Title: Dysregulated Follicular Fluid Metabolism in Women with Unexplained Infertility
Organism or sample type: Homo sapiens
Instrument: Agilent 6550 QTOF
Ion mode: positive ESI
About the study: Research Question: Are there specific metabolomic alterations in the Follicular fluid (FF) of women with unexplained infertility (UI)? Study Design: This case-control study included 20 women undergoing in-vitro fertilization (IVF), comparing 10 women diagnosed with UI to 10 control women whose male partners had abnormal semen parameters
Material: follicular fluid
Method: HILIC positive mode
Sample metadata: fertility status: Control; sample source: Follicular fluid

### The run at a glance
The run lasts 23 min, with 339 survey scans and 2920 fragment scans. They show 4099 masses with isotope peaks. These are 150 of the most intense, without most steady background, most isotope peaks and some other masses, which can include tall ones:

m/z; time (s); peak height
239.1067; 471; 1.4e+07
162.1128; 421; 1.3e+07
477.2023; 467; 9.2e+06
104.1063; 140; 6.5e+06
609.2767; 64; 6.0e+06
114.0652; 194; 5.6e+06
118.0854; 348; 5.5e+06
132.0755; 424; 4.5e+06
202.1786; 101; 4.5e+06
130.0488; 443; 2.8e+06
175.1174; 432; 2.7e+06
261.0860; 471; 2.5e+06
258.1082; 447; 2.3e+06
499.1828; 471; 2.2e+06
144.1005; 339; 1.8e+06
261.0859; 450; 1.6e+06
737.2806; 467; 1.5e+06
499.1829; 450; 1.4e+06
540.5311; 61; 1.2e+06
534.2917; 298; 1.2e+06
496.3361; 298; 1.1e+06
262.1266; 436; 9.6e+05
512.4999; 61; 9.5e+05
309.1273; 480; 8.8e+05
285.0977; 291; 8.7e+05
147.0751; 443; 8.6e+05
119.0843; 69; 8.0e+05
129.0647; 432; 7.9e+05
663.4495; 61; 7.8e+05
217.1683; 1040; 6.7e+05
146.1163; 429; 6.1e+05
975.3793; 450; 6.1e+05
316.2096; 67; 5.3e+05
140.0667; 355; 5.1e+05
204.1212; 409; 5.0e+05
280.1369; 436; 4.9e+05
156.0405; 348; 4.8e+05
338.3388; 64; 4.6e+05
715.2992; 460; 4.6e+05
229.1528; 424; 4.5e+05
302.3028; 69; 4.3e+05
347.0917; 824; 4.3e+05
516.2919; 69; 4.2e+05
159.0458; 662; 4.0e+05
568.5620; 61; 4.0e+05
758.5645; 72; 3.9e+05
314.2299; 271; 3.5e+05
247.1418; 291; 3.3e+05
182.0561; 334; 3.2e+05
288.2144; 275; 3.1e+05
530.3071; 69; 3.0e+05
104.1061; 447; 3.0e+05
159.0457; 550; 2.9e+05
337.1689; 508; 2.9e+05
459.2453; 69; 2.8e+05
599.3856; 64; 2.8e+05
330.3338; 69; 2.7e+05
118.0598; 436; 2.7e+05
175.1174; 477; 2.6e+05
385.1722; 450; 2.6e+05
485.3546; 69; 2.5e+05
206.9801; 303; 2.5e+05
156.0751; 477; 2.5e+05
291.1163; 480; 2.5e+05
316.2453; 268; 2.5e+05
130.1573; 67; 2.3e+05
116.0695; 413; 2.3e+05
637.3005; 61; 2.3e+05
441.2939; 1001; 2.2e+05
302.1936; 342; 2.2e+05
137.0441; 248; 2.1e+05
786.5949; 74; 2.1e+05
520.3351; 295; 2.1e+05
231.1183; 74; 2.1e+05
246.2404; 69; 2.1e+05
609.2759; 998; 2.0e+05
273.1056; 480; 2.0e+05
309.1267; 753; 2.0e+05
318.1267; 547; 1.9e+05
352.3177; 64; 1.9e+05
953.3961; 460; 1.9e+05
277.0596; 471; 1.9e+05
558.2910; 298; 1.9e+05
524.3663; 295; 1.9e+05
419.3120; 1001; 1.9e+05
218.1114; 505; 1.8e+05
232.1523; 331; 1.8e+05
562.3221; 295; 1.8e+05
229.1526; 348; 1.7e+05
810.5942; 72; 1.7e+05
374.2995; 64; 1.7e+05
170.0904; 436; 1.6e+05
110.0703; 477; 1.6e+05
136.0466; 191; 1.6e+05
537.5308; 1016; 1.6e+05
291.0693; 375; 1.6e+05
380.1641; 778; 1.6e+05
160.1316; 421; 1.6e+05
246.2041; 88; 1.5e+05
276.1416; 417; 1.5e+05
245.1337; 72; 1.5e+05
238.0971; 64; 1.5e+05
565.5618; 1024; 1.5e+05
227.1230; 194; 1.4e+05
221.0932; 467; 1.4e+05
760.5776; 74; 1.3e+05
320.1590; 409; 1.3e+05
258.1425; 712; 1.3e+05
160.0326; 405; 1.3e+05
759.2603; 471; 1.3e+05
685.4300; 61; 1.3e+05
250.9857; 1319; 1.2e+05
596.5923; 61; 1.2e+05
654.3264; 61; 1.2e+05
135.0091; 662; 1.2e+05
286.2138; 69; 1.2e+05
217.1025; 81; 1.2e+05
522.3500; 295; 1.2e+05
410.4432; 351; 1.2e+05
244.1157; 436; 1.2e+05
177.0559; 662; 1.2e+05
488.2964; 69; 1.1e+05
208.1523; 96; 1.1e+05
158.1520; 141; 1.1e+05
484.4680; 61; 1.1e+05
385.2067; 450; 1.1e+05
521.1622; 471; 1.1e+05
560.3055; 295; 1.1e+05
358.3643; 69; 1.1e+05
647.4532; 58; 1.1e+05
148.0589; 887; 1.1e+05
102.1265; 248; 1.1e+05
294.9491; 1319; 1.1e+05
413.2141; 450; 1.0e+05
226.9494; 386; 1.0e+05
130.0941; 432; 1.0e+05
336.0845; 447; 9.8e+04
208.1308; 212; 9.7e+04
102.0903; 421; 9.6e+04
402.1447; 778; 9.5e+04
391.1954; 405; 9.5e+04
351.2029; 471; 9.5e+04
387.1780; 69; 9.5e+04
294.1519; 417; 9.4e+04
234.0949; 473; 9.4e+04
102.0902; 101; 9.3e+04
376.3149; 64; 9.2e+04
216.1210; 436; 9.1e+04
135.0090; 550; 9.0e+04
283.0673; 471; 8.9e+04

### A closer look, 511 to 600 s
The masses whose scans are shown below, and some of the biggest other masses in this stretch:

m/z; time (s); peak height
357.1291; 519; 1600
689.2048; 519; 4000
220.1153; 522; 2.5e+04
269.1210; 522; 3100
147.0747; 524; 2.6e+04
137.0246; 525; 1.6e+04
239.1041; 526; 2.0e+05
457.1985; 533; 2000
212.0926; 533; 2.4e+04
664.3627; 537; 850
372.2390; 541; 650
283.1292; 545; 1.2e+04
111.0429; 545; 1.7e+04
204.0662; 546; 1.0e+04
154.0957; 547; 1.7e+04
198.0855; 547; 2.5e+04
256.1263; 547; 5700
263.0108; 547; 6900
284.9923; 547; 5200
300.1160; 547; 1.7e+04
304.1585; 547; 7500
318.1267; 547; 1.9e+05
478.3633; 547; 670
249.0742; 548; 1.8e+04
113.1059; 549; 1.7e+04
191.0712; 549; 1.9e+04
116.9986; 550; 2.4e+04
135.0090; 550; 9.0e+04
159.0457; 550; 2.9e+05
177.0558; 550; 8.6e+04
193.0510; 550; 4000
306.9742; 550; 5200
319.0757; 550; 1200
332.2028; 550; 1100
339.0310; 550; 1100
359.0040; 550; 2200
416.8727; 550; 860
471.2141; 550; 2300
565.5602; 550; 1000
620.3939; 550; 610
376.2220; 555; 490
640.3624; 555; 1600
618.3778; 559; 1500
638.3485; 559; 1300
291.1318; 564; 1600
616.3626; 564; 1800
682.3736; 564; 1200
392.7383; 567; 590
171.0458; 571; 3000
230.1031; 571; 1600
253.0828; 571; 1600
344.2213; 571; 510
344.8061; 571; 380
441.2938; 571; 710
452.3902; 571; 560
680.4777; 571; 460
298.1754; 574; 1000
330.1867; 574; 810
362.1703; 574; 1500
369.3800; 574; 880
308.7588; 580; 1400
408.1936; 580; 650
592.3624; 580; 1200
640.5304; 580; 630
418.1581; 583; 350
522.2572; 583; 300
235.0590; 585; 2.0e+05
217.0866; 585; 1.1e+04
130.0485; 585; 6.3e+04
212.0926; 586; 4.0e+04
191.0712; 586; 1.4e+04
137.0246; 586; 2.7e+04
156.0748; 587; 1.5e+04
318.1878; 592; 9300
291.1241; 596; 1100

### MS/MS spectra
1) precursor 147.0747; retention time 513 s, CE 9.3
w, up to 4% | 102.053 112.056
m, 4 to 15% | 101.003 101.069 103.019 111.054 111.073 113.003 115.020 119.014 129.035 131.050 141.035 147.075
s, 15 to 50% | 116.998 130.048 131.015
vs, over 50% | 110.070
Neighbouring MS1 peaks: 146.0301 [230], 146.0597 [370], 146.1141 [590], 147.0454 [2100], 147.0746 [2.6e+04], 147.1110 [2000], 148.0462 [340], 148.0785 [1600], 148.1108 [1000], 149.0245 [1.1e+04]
Composition C5H11N2O3+; not identified further. May be an in-source fragment.

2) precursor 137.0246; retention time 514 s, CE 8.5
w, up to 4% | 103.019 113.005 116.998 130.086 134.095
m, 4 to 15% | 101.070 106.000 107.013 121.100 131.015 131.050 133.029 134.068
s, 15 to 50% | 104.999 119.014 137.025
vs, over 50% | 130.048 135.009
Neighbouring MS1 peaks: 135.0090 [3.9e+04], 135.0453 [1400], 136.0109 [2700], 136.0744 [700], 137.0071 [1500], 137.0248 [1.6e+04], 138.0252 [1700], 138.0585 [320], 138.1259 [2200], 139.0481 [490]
Precursor loses H2O to 119.014, CH4O to 104.999. No confident formula. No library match.

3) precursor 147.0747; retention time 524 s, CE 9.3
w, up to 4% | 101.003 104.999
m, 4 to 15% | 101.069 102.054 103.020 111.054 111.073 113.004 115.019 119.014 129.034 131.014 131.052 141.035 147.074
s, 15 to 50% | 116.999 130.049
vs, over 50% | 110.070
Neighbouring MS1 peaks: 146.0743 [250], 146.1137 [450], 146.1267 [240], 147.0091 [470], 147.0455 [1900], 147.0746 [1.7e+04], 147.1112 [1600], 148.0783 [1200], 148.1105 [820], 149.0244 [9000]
Best ion formula, uncertain: C5H11N2O3+. This ion alone may not settle the call.

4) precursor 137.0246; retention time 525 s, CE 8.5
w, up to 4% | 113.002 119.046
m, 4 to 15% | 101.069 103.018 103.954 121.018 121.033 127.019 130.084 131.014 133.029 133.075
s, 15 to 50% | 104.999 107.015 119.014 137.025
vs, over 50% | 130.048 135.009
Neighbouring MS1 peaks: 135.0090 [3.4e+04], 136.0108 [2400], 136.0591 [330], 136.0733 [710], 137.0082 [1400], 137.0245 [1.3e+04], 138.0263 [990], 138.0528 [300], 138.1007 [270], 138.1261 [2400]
Precursor loses H2O to 119.014, CH2O to 107.015, CH4O to 104.999. No confident formula. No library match.

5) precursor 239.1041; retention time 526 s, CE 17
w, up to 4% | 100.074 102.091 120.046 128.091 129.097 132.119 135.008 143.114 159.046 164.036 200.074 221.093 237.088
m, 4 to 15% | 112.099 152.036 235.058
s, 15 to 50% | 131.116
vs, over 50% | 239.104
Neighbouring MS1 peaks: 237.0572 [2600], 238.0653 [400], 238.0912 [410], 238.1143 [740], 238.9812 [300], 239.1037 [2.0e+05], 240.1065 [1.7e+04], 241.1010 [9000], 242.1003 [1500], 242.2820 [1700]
[M+H]+ of C8H18N2O4S; a weak lead is 4-(2-Hydroxyethyl)-1-piperazineethanesulfonic acid, O=S(=O)(O)CCN1CCN(CCO)CC1 or something close to it. Likely class: Diazinanes.
Candidates for C8H18N2O4S [M+H]+, with the chance of each: 4-(2-Hydroxyethyl)-1-piperazineethanesulfonic acid, O=S(=O)(O)CCN1CCN(CCO)CC1: 0.41; other: 0.59
Fragment ions: 100.074: C5H10NO+; 102.091: C5H12NO+; 120.046: C4H10NOS+; 131.116: C6H15N2O+; 152.036: C4H10NO3S+ loss of C4H9NO; 159.046: C7H11O2S+; 164.036: C5H10NO3S+ loss of C3H9NO; 221.093: C8H17N2O3S+ loss of H2O; 239.104: C8H19N2O4S+ (precursor)

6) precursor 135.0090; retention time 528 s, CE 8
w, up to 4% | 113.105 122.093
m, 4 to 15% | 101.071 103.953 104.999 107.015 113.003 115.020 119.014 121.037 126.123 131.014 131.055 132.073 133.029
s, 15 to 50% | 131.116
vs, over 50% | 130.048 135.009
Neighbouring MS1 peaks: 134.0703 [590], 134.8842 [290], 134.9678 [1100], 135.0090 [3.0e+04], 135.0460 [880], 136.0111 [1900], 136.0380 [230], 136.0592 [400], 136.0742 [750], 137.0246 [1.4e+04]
Precursor loses CO to 107.015, CH2O to 104.999. No confident formula. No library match.

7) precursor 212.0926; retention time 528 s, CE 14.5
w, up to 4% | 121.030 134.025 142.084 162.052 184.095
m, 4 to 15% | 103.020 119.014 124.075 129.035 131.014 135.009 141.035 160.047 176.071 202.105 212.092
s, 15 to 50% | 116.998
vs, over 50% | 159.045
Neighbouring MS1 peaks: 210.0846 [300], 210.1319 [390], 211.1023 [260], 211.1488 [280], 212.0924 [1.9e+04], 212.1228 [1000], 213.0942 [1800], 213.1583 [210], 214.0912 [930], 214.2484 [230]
Precursor loses 2 H2O to 176.071. Tentative formulas, best first: C7H18NO4S+ 0.29. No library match.

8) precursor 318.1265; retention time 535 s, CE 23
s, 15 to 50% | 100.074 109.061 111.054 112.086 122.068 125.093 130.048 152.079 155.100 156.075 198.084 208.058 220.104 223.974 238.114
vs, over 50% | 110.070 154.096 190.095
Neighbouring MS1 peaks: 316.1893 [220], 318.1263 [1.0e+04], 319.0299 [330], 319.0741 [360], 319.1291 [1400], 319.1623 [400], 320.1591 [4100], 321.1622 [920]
Best ion formula, uncertain: C12H20N3O7+.
Candidates for C12H19N3O7 [M+H]+, with the chance of each: O=C(O)C(Cc1cnc[nH]1)NC1OC(CO)C(O)C(O)C1O: 0.18; N-(1-Deoxy-1-fructosyl)histidine, O=C(O)C(Cc1c[nH]cn1)NCC1(O)OC(CO)C(O)C1O: 0.17; other: 0.65
Fragment ions: 110.070: C5H8N3+; 111.054: C5H7N2O+; 112.086: C5H10N3+; 130.048: C5H8NO3+; 154.096: C7H12N3O+; 156.075: C6H10N3O2+; 190.095: C10H12N3O+; 208.058: C10H10NO4+

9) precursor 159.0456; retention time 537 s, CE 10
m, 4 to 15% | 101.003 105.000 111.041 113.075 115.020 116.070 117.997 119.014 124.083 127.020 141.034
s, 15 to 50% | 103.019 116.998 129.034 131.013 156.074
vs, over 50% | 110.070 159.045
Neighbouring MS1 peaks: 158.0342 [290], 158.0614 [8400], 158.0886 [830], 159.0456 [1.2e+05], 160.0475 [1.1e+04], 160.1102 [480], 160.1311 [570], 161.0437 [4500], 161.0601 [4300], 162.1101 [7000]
Precursor loses H2O to 141.034, CH2O to 129.034, C3H6 to 116.998, CH4S to 111.041. Small ions: 110.070 C5H8N3+. No confident formula. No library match.

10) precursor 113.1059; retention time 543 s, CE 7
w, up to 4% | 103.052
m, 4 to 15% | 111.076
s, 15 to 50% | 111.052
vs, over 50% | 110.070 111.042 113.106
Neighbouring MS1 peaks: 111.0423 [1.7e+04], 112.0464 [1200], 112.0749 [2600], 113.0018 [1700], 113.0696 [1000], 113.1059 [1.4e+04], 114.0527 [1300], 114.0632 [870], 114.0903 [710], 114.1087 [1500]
Best ion formula, uncertain: C6H13N2+. May be an in-source fragment. Some main peaks are unassigned, so the spectrum may be mixed.

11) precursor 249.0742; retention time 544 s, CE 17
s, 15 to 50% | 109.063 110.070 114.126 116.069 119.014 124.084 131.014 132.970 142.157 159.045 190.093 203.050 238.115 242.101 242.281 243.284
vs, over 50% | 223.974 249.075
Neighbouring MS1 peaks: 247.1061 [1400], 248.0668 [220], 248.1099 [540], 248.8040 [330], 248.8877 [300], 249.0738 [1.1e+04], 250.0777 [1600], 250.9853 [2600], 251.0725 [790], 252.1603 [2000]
Small ions: 116.069 C5H10NO2+, 110.070 C5H8N3+. No confident formula. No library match.

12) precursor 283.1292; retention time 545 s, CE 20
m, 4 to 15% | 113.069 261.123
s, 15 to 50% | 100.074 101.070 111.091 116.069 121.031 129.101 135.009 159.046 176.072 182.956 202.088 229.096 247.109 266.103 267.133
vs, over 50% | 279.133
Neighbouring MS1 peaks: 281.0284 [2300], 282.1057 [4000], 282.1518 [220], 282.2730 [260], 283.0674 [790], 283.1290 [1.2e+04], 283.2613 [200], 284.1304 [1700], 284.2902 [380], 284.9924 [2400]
Likely metal adduct ion.

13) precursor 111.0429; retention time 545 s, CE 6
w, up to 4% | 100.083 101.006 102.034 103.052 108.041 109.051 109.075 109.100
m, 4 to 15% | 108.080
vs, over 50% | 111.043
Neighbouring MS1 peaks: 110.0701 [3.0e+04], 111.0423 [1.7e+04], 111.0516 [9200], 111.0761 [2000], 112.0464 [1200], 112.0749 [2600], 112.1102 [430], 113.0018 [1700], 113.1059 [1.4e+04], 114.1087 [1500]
Best ion formula, uncertain: C6H7O2+. May be an in-source fragment.

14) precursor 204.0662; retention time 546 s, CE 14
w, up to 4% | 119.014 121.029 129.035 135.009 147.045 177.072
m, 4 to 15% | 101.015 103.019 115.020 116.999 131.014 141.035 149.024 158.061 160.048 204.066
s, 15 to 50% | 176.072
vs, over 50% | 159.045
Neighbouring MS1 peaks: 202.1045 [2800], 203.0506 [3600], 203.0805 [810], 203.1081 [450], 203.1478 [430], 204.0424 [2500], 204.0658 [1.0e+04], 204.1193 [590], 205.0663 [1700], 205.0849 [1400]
Precursor loses CO to 176.072, CH3NO to 159.045. Tentative formulas, best first: C8H14NO3S+ 0.26. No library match.

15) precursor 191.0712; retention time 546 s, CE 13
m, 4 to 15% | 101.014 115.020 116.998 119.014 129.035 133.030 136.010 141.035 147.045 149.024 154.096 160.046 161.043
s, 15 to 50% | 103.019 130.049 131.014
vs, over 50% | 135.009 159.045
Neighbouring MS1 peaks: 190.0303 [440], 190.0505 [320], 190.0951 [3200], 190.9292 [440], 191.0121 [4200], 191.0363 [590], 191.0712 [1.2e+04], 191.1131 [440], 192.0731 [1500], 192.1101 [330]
Probably not a sample metabolite as such: iron adduct ion, FeC7H19O2+.

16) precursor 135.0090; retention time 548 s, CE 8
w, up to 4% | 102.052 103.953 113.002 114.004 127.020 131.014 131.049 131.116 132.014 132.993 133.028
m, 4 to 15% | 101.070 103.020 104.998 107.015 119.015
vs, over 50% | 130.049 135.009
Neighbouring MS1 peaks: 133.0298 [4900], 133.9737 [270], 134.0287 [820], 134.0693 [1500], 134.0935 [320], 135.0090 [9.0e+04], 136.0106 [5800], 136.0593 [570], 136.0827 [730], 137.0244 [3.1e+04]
Precursor loses CO to 107.015, CH2O to 104.998. No confident formula. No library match.

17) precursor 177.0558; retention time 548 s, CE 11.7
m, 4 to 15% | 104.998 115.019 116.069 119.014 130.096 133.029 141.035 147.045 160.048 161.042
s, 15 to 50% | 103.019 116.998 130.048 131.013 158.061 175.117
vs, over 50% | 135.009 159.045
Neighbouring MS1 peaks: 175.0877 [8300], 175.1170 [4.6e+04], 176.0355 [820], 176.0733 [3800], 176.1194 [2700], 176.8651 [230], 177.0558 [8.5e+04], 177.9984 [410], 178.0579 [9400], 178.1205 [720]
Probably not a sample metabolite as such: iron adduct ion, FeC6H17O2+.

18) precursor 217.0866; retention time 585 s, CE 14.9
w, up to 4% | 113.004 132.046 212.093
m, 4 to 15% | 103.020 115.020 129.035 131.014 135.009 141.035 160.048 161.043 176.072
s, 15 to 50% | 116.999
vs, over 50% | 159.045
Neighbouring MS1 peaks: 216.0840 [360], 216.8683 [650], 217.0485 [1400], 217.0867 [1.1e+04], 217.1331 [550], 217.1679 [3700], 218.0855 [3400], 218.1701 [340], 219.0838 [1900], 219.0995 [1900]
Tentative formulas, best first: C10H17O3S+ 0.08. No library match.

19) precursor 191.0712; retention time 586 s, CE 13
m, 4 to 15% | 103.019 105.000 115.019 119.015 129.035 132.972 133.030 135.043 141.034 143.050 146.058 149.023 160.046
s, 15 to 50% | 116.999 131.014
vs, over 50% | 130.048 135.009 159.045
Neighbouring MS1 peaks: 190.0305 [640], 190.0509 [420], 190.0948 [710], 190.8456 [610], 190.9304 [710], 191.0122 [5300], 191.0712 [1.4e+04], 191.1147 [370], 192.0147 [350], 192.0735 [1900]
Probably not a sample metabolite as such: iron adduct ion, FeC7H19O2+.

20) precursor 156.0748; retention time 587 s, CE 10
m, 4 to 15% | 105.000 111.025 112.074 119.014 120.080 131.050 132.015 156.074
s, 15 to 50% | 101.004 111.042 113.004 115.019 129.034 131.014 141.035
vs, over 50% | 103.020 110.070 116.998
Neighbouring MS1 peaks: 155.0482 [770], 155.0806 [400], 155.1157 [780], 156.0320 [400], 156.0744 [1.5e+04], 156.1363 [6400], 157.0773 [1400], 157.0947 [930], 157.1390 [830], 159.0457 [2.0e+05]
[M+H]+ of C6H9N3O2, probably histidine, NC(Cc1c[nH]cn1)C(=O)O. Some main peaks are unassigned, so the spectrum may be mixed.

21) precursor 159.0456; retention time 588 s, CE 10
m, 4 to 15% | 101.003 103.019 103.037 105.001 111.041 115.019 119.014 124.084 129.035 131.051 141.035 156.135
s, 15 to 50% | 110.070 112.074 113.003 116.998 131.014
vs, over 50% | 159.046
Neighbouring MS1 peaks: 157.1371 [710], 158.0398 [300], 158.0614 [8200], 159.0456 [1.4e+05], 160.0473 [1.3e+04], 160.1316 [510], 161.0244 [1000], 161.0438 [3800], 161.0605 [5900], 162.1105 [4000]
Composition C7H11O2S+; not identified further. May be an in-source fragment.

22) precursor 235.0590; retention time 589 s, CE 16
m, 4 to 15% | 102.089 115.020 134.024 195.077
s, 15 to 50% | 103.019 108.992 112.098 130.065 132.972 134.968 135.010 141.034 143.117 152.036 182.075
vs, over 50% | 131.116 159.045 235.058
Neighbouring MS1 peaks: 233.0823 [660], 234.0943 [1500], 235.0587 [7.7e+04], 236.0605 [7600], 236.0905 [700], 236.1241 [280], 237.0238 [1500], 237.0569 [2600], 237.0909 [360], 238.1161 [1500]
Precursor loses C5H8O4 to 103.019. Small ions: 130.065 C9H8N+. No confident formula. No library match.

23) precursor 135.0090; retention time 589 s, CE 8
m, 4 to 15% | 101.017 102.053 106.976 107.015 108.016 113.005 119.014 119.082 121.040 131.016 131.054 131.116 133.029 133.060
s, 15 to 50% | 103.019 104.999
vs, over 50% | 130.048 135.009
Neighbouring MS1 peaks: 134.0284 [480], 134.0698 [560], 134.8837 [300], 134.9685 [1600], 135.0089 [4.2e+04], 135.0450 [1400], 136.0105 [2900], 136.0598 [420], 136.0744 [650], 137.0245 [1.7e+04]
Precursor loses CO to 107.015, CH2O to 104.999. No confident formula. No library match.

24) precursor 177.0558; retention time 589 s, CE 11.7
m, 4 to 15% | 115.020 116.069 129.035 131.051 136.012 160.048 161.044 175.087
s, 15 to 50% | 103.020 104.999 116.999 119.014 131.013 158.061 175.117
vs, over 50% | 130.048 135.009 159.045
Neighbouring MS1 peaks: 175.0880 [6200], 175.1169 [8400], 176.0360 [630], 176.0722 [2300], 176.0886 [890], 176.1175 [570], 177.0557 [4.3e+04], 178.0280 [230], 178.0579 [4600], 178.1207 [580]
Probably not a sample metabolite as such: iron adduct ion, FeC6H17O2+.

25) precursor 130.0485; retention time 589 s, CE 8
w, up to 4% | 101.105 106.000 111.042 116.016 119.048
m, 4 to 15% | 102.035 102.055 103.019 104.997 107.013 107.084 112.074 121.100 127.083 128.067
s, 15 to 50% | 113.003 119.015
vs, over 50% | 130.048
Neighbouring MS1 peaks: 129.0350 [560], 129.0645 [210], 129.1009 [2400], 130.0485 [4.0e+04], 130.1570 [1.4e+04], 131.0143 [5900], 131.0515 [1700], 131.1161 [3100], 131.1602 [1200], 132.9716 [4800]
Best ion formula, uncertain: C5H8NO3+. This scan alone may not settle the call.

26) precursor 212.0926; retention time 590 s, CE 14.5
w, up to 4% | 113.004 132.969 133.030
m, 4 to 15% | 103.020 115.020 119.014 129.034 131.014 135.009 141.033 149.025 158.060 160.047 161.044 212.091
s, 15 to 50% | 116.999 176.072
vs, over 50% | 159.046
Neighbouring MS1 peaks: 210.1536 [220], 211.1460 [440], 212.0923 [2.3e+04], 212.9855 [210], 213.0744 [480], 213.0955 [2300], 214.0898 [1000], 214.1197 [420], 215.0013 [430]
Precursor loses 2 H2O to 176.072. Tentative formulas, best first: C7H18NO4S+ 0.40. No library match.

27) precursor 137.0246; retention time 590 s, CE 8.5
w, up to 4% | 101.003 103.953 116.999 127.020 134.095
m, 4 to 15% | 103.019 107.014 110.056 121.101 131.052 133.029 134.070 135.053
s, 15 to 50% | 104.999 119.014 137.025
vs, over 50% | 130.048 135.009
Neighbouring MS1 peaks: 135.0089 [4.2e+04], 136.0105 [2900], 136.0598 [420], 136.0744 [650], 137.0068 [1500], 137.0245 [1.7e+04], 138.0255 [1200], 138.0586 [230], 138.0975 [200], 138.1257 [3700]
Precursor loses H2O to 119.014, CH4O to 104.999. No confident formula. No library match.

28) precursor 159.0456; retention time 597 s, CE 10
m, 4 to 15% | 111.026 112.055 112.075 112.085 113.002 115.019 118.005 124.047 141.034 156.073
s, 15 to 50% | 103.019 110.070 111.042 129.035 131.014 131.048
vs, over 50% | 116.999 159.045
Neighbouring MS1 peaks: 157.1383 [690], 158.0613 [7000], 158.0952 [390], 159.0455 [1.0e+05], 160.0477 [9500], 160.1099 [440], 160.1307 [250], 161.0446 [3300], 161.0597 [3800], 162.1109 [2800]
Best ion formula, uncertain: C7H11O2S+. May be an in-source fragment.

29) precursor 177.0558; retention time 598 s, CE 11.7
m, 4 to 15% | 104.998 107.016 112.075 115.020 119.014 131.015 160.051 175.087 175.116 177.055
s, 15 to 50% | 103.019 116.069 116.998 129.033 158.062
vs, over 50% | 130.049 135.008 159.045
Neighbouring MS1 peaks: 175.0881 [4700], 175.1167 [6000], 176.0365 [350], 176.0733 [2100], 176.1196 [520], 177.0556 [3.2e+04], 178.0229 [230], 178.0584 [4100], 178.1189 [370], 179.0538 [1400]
Probably not a sample metabolite as such: iron adduct ion, FeC6H17O2+.

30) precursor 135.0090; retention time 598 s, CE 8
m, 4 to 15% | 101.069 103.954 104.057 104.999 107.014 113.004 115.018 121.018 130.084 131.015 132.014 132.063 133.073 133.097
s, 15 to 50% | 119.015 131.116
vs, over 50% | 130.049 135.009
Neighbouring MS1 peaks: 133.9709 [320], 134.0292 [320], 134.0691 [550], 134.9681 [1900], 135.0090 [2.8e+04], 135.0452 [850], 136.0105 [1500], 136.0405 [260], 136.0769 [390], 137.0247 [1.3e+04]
Precursor loses CO to 107.014, CH2O to 104.999. No confident formula. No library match.

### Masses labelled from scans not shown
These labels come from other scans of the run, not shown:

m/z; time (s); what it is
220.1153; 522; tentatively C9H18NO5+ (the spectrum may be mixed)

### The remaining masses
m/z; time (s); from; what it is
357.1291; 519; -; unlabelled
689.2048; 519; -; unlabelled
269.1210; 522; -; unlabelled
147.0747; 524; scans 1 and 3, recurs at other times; probably C5H11N2O3+ (perhaps background, or a peak's tail)
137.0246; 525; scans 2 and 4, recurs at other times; unlabelled (perhaps background, or a peak's tail)
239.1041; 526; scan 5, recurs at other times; tentatively 4-(2-Hydroxyethyl)-1-piperazineethanesulfonic acid or an isomer, C8H18N2O4S [M+H]+, usually a lab contaminant (perhaps background, or a peak's tail)
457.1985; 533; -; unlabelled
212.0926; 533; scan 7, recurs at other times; unlabelled (perhaps background, or a peak's tail)
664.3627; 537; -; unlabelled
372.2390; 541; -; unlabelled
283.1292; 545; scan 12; probably a metal adduct ion
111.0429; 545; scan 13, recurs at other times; tentatively C6H7O2+ (perhaps background, or a peak's tail)
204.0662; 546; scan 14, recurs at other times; unlabelled (perhaps background, or a peak's tail)
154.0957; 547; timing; probably an in-source fragment of the molecule that gives 318.1267 (tentatively C12H20N3O7+)
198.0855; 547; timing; probably an in-source fragment of the molecule that gives 318.1267 (tentatively C12H20N3O7+)
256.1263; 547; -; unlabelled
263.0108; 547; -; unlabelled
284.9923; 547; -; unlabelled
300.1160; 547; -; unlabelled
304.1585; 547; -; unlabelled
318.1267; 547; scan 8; tentatively C12H20N3O7+
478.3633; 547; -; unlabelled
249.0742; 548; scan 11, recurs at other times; unlabelled (perhaps background, or a peak's tail)
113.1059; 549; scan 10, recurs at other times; tentatively C6H13N2+ (the spectrum may be mixed) (perhaps background, or a peak's tail)
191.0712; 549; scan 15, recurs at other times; probably an iron adduct ion (perhaps background, or a peak's tail)
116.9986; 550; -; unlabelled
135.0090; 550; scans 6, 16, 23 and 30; unlabelled
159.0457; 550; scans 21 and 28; probably C7H11O2S+
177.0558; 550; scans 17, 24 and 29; probably an iron adduct ion
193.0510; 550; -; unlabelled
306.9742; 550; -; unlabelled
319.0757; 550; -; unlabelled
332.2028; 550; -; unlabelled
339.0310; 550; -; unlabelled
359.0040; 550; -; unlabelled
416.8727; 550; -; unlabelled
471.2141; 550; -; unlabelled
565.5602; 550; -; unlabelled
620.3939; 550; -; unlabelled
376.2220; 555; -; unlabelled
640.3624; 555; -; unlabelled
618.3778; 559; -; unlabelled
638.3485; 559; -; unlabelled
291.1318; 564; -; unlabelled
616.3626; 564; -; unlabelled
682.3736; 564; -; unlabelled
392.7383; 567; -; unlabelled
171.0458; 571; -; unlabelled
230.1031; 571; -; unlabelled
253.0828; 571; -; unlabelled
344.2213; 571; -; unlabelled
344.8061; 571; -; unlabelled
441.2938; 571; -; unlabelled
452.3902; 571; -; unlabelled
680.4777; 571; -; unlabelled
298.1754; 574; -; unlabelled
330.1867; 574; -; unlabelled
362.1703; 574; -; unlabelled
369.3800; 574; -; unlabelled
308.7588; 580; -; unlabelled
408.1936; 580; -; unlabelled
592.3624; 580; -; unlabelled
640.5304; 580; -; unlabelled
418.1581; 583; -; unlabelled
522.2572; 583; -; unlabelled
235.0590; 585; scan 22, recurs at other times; unlabelled (perhaps background, or a peak's tail)
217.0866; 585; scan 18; unlabelled
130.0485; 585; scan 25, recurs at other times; tentatively C5H8NO3+ (perhaps background, or a peak's tail)
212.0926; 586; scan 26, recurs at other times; unlabelled (perhaps background, or a peak's tail)
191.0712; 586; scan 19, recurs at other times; probably an iron adduct ion (perhaps background, or a peak's tail)
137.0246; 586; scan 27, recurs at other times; unlabelled (perhaps background, or a peak's tail)
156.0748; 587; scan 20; likely histidine, C6H9N3O2 [M+H]+ (the spectrum may be mixed)
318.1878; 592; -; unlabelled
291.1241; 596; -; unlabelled